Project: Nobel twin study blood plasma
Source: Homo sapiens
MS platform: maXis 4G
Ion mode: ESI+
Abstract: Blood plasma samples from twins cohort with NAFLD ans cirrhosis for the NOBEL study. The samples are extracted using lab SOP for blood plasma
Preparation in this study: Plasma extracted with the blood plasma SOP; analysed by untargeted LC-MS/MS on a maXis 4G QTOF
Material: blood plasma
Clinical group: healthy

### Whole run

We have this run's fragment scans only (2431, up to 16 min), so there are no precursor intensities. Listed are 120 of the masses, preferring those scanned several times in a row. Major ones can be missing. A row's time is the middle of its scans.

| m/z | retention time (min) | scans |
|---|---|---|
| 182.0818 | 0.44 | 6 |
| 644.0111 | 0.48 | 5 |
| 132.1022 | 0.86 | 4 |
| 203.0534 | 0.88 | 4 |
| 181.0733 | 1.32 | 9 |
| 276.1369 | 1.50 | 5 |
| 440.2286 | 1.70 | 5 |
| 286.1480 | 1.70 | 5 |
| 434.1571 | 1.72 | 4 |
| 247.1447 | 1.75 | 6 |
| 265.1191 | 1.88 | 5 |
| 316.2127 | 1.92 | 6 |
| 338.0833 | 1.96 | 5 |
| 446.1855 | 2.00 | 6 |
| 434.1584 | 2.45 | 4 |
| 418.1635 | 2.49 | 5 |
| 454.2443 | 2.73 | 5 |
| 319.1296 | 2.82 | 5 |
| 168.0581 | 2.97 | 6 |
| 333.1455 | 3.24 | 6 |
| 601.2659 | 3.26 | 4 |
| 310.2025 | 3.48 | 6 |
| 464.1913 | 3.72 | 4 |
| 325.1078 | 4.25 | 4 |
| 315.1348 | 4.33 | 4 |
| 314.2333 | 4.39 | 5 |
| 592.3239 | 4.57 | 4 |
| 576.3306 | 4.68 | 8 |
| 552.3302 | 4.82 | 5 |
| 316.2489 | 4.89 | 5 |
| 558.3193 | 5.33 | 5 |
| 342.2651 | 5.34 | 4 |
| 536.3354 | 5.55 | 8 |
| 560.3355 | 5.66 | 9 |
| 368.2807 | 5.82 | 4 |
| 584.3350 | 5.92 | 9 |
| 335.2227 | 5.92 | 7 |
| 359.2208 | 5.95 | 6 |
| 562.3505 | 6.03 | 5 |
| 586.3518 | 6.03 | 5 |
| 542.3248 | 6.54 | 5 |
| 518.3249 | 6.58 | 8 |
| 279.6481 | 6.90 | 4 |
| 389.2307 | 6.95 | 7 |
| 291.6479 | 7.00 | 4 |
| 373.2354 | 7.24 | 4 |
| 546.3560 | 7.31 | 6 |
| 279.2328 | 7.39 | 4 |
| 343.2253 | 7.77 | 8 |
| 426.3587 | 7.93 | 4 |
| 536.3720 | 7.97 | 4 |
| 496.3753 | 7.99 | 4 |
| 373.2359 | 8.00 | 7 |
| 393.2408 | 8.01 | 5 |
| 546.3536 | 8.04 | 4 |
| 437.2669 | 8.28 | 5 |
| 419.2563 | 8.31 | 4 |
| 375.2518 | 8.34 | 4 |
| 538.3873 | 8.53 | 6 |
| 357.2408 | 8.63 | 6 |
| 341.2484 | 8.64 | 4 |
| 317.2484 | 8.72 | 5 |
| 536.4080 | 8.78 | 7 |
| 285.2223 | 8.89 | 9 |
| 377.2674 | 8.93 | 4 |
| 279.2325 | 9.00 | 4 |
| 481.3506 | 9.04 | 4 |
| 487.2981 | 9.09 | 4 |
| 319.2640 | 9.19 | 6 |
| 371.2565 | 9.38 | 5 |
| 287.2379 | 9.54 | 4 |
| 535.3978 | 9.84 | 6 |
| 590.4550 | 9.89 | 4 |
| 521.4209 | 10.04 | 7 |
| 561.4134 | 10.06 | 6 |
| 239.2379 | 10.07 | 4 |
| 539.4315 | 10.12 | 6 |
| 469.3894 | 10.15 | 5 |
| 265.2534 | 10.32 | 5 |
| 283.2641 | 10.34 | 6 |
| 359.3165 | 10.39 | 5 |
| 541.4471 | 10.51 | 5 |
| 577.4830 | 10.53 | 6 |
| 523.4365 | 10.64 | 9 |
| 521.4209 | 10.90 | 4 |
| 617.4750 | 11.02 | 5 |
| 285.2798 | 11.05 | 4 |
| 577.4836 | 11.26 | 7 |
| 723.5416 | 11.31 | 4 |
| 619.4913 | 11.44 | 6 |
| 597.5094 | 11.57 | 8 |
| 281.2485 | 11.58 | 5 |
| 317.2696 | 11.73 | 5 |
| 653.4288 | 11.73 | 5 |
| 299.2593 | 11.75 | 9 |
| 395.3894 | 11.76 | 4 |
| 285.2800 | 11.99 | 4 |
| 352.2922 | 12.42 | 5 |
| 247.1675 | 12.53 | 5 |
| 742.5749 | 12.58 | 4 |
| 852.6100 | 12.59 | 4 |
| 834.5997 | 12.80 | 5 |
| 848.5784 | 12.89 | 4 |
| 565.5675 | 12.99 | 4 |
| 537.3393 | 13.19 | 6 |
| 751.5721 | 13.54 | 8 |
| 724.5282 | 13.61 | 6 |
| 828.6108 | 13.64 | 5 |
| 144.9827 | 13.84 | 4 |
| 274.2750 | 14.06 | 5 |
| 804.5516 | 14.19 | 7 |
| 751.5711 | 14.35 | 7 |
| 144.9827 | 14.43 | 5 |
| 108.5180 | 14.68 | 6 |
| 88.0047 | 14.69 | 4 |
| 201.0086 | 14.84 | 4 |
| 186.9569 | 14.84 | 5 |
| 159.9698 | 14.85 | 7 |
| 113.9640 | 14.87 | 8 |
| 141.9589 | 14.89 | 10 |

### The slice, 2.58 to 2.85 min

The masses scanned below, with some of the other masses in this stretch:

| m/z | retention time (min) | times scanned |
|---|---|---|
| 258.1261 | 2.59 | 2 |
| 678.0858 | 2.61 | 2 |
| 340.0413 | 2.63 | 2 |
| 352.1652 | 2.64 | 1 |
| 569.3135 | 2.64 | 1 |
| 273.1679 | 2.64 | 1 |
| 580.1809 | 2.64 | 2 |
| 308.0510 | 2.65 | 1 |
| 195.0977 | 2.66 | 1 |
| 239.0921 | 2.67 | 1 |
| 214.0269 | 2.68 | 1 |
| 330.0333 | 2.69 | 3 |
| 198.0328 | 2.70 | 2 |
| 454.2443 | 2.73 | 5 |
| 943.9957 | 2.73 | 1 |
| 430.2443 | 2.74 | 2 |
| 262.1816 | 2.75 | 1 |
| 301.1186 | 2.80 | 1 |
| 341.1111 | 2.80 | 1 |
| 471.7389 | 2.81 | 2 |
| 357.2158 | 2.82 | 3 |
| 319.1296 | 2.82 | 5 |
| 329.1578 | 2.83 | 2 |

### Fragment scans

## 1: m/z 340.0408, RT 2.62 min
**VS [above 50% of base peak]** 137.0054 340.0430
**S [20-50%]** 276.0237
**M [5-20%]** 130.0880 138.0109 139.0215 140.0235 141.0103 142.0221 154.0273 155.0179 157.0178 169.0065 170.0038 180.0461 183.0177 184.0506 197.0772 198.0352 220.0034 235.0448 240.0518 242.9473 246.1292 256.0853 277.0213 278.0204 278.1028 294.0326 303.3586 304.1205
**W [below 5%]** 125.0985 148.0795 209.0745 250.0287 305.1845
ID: Likely formula C15H14ClNO4S ([M+H]+, ion C15H15ClNO4S+). (p = 0.76).
Peak formulas, by exact mass:
137.0054: C7H5OS+
139.0215: C7H7OS+
141.0103: C7H6ClO+ loss of C8H9NO3S
154.0273: C4H9ClNO3+ loss of C11H6OS
169.0065: C8H6ClO2+ loss of C7H9NO2S
170.0038: C4H9ClNO2S+ loss of C11H6O2
209.0745: C12H14ClO+ loss of C3HNO3S
250.0287: C12H9ClNO3+ loss of C3H6OS
276.0237: C14H11ClNOS+ loss of CH2O2 + H2O
340.0430: precursor
Candidates for C15H14ClNO4S [M+H]+, with the chance of each:
O=C(O)c1ccsc1CCNC(C(=O)O)c1ccccc1Cl: 32%
other: 68%

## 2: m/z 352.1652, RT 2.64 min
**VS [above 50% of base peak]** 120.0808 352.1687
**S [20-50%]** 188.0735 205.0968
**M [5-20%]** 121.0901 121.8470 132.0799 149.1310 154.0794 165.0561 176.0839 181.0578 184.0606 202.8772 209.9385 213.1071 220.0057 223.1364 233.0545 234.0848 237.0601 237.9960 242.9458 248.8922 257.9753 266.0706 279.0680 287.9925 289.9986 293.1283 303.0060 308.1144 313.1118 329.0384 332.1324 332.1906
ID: Tentatively H-phe-trp-oh, NC(Cc1ccccc1)C(=O)NC(Cc1c[nH]c2ccccc12)C(=O)O or a related isomer (C20H21N3O3, [M+H]+). (p = 0.56). Likely class: Carboxylic acids and derivatives.
Peak formulas, by exact mass:
120.0808: C8H10N+
205.0968: C11H13N2O2+ loss of C9H9NO
293.1283: C18H17N2O2+ loss of C2H5NO
Candidates for C20H21N3O3 [M+H]+, with the chance of each:
H-phe-trp-oh, NC(Cc1ccccc1)C(=O)NC(Cc1c[nH]c2ccccc12)C(=O)O: 34%
other: 66%

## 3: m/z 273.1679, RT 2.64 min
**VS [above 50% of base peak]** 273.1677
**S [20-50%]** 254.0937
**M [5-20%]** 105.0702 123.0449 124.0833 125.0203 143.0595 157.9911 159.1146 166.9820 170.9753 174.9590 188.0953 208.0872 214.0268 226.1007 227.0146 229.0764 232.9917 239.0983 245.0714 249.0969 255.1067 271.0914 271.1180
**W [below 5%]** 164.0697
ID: Fragments with one fitting formula: 105.0702 C8H9+.

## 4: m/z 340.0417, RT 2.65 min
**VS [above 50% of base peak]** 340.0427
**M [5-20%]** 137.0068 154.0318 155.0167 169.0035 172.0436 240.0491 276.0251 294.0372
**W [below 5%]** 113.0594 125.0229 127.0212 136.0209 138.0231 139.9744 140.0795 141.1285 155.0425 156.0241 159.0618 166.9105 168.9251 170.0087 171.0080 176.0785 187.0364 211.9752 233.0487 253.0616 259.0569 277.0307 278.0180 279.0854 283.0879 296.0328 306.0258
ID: Ion formula probably C15H15ClNO4S+. This scan alone may not settle the call. (p = 0.74).
Peak formulas, by exact mass:
113.0594: C6H9O2+
125.0229: C6H5O3+
127.0212: C6H7OS+
136.0209: C7H6NS+
137.0068: C7H5OS+
138.0231: C3H8NO3S+
139.9744: C2H3ClNO4+
154.0318: C7H8NOS+ loss of C8H7ClO3
155.0167: C7H7O2S+ loss of C8H8ClNO2
172.0436: C7H10NO2S+ loss of C8H5ClO2
240.0491: C14H10NOS+
276.0251: C14H11ClNOS+ loss of CH2O2 + H2O
278.0180: C14H11ClO2S+•
294.0372: C14H13ClNO2S+ loss of CH2O2
340.0427: precursor
Candidates for C15H14ClNO4S [M+H]+, with the chance of each:
O=C(O)c1ccsc1CCNC(C(=O)O)c1ccccc1Cl: 20%
other: 80%

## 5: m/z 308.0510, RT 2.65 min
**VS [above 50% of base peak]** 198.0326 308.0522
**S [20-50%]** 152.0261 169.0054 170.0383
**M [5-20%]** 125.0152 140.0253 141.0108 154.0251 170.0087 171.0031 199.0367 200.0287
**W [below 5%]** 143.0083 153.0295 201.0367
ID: Formula C15H14ClNO2S, ion [M+H]+. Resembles Clopidogrel carboxylic acid (O=C(O)C(c1ccccc1Cl)N1CCc2sccc2C1) but not peak for peak; possibly an isomer. Belongs to Organic acids and derivatives / Carboxylic acids and derivatives.
Peak formulas, by exact mass:
125.0152: C7H6Cl+ loss of C8H9NO2S
141.0108: C7H6ClO+ loss of C8H9NOS
152.0261: C8H7ClN+ loss of C7H8O2S
169.0054: C8H6ClO2+ loss of C7H9NS
198.0326: C9H9ClNO2+ loss of C6H6S
308.0522: precursor

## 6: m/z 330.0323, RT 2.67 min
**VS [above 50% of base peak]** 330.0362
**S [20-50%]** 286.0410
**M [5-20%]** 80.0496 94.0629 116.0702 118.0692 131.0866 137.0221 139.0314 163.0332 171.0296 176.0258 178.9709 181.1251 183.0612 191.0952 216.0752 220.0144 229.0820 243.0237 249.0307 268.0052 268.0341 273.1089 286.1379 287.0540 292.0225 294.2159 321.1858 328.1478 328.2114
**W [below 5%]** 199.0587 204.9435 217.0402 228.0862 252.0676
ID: Comes out with scan 5, and together they fit one molecule, C15H14ClNO2S, as [M+H]+ there and [M+Na]+ here. From this scan alone: Fragments with one fitting formula: 116.0702 C5H10NO2+, 80.0496 C5H6N+.

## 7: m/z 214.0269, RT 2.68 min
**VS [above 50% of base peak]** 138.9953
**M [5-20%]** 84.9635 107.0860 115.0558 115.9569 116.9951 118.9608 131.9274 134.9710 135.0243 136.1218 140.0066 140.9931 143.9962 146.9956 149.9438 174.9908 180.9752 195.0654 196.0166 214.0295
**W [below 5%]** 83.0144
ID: Tentatively O=C(O)CNC(=O)c1cccc(Cl)c1 or a related isomer (C9H8ClNO3, [M+H]+). Some main peaks are unassigned, so the spectrum may be mixed.

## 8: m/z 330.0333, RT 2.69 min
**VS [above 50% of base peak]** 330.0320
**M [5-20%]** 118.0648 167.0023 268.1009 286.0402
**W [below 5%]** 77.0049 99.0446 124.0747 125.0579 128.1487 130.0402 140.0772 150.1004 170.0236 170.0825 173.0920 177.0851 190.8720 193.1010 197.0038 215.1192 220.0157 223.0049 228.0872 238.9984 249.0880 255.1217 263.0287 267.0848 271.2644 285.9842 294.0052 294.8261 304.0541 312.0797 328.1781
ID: Elutes with scan 5, and together they fit one molecule, C15H14ClNO2S, as [M+H]+ there and [M+Na]+ here. That would make the ion C15H14ClNNaO2S+.

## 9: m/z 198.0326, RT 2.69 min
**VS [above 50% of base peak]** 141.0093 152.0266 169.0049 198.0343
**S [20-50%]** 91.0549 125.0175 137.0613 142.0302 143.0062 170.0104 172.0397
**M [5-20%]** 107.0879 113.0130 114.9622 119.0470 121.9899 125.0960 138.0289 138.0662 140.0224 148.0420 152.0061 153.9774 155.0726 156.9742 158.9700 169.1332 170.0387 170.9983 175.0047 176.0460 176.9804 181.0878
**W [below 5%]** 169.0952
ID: Precursor loses CO to 170.0387, CH2O2 to 152.0266. Fragments with one fitting formula: 91.0549 C7H7+.

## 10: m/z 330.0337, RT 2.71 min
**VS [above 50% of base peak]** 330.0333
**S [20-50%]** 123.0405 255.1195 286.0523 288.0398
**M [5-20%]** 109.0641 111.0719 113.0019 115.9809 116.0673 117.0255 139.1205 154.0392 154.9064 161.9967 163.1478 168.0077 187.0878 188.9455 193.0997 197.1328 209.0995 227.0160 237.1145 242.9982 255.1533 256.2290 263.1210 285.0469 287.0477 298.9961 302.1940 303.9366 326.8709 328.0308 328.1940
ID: Elutes with scan 5, and the two masses fit one molecule, C15H14ClNO2S, as [M+H]+ there and [M+Na]+ here. That would make the ion C15H14ClNNaO2S+.

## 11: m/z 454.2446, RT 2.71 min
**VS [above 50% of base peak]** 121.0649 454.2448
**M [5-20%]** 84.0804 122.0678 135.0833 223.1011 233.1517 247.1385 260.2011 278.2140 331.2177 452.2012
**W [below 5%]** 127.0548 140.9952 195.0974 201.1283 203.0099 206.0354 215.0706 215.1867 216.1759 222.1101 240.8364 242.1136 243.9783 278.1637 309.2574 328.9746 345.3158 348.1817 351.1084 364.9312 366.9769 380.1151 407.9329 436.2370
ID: Precursor loses C6H8O6 to 278.2140. Fragments with one fitting formula: 84.0804 C5H10N+.

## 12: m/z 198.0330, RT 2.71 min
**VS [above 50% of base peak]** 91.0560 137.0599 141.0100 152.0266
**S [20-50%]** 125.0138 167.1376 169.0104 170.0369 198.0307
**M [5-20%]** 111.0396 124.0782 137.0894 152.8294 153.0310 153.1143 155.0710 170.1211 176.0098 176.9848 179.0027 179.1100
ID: Likely formula C9H8ClNO2 ([M+H]+, ion C9H9ClNO2+). This scan alone may not settle the call. (p = 0.73).
Peak formulas, by exact mass:
137.0599: C8H9O2+ loss of CClN
141.0100: C7H6ClO+ loss of C2H3NO
152.0266: C8H7ClN+ loss of CH2O2
170.0369: C8H9ClNO+ loss of CO
198.0307: precursor

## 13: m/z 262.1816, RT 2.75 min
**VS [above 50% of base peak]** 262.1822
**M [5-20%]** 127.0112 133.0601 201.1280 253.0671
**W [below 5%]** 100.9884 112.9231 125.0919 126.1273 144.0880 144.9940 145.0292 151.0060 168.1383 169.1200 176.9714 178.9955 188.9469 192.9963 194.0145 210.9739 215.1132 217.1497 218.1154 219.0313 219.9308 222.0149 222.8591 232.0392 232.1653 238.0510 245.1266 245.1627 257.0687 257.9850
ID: Ion formula probably C16H24NO2+. This scan alone may not settle the call.

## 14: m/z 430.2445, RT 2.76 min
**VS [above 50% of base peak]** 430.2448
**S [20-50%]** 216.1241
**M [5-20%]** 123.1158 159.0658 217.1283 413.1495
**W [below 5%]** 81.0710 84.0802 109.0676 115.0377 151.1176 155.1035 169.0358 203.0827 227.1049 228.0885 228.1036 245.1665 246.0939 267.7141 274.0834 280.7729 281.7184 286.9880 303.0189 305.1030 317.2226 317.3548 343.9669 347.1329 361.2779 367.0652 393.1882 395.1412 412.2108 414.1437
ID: Tentatively COC(=O)CCC(=O)OCCN1C(C)(C)CC(OC(=O)CCC(=O)OC)CC1(C)C (C21H35NO8, [M+H]+). (p = 0.62). Likely class: Carboxylic acids and derivatives. This scan alone may not settle the call.
Peak formulas, by exact mass:
81.0710: C6H9+
84.0802: C5H10N+
159.0658: C7H11O4+
216.1241: C10H18NO4+
228.0885: C10H14NO5+
228.1036: C14H14NO2+
430.2448: precursor
Candidates for C21H35NO8 [M+H]+, with the chance of each:
COC(=O)CCC(=O)OCCN1C(C)(C)CC(OC(=O)CCC(=O)OC)CC1(C)C: 62%
other: 38%

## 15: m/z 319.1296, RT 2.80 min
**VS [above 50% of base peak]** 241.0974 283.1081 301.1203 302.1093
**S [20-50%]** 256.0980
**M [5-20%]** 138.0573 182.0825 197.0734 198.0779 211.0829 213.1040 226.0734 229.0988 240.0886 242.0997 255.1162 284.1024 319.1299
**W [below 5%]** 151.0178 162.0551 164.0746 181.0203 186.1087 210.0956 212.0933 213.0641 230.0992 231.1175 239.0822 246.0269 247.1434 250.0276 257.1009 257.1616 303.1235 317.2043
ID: Likely formula C16H18N2O5 ([M+H]+, ion C16H19N2O5+). (p = 0.94).
Peak formulas, by exact mass:
182.0825: C9H12NO3+ loss of C7H7NO2
213.1040: C13H13N2O+ loss of C3H6O4
226.0734: C13H10N2O2+•
229.0988: C13H13N2O2+ loss of C3H6O3
240.0886: C11H14NO5+ loss of C5H5N
241.0974: C14H13N2O2+ loss of C2H6O3
256.0980: C15H14NO3+ loss of CH5NO2
283.1081: C16H15N2O3+ loss of 2 H2O
301.1203: C16H17N2O4+ loss of H2O
319.1299: precursor
Candidates for C16H18N2O5 [M+H]+, with the chance of each:
C=CC1=C(C)C(=O)NC1(O)C=C1NC(=O)C(CCC(=O)O)=C1C: 19%
C=CC1=C(C)C(=O)NC1=CC1(O)NC(=O)C(CCC(=O)O)=C1C: 8%
C=CC1=C(C)C(O)(C=C2NC(=O)C(CCC(=O)O)=C2C)NC1=O: 6%
other: 67%

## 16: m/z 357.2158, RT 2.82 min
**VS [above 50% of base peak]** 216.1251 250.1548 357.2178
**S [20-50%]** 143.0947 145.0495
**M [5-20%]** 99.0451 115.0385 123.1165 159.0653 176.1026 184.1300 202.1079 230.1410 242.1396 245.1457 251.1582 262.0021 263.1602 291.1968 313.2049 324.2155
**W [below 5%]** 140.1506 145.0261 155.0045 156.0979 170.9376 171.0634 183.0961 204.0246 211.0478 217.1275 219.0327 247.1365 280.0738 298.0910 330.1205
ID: Fragments with one fitting formula: 123.1165 C9H15+, 115.0385 C5H7O3+, 99.0451 C5H7O2+.

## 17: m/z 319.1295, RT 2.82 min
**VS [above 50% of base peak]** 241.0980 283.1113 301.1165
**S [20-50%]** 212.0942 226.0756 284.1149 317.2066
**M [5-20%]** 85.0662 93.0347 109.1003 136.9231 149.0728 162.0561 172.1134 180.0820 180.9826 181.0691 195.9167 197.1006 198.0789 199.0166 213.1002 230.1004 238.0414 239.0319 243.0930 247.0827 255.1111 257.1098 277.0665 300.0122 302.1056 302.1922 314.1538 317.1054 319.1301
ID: Ion formula probably C16H19N2O5+.

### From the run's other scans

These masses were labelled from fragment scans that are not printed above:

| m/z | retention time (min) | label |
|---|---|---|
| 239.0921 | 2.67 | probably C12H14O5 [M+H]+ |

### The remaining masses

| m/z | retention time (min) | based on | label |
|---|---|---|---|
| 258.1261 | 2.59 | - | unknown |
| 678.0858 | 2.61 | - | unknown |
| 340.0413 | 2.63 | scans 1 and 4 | probably C15H14ClNO4S [M+H]+ |
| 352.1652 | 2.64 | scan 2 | tentatively H-phe-trp-oh or an isomer, C20H21N3O3 [M+H]+ |
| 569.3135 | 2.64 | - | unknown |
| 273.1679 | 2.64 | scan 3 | unknown |
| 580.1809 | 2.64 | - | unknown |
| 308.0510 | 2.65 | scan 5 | tentatively Clopidogrel carboxylic acid or an isomer, C15H14ClNO2S [M+H]+ |
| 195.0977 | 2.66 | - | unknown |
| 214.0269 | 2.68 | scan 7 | tentatively O=C(O)CNC(=O)c1cccc(Cl)c1 or an isomer, C9H8ClNO3 [M+H]+ (the spectrum may be mixed) |
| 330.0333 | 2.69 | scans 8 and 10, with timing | probably [M+Na]+ of the molecule that gives 308.0510 (tentatively Clopidogrel carboxylic acid or an isomer) |
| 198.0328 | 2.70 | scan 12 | probably C9H8ClNO2 [M+H]+ |
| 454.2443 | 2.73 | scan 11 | unknown |
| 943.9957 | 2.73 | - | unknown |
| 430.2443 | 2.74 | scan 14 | tentatively COC(=O)CCC(=O)OCCN1C(C)(C)CC(OC(=O)CCC(=O)OC)CC1(C)C, C21H35NO8 [M+H]+, usually a lab contaminant |
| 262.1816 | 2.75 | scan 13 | tentatively C16H24NO2+ |
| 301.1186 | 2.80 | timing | probably [M+H-H2O]+ of the molecule that gives 319.1296 (C16H18N2O5) |
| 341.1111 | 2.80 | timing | probably [M+Na]+ of the molecule that gives 319.1296 (C16H18N2O5) |
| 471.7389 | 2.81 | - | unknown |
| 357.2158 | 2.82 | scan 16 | unknown |
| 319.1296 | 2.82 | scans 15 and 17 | probably C16H18N2O5 [M+H]+ |
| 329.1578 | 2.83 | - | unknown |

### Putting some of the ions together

- At 2.65 min, 2 masses probably come from one molecule, tentatively Clopidogrel carboxylic acid or an isomer (C15H14ClNO2S): 308.0510 [M+H]+ and 330.0333 [M+Na]+.
- At 2.82 min, 3 masses probably come from one molecule, C16H18N2O5: 319.1296 [M+H]+, 341.1111 [M+Na]+ and 301.1186 [M+H-H2O]+.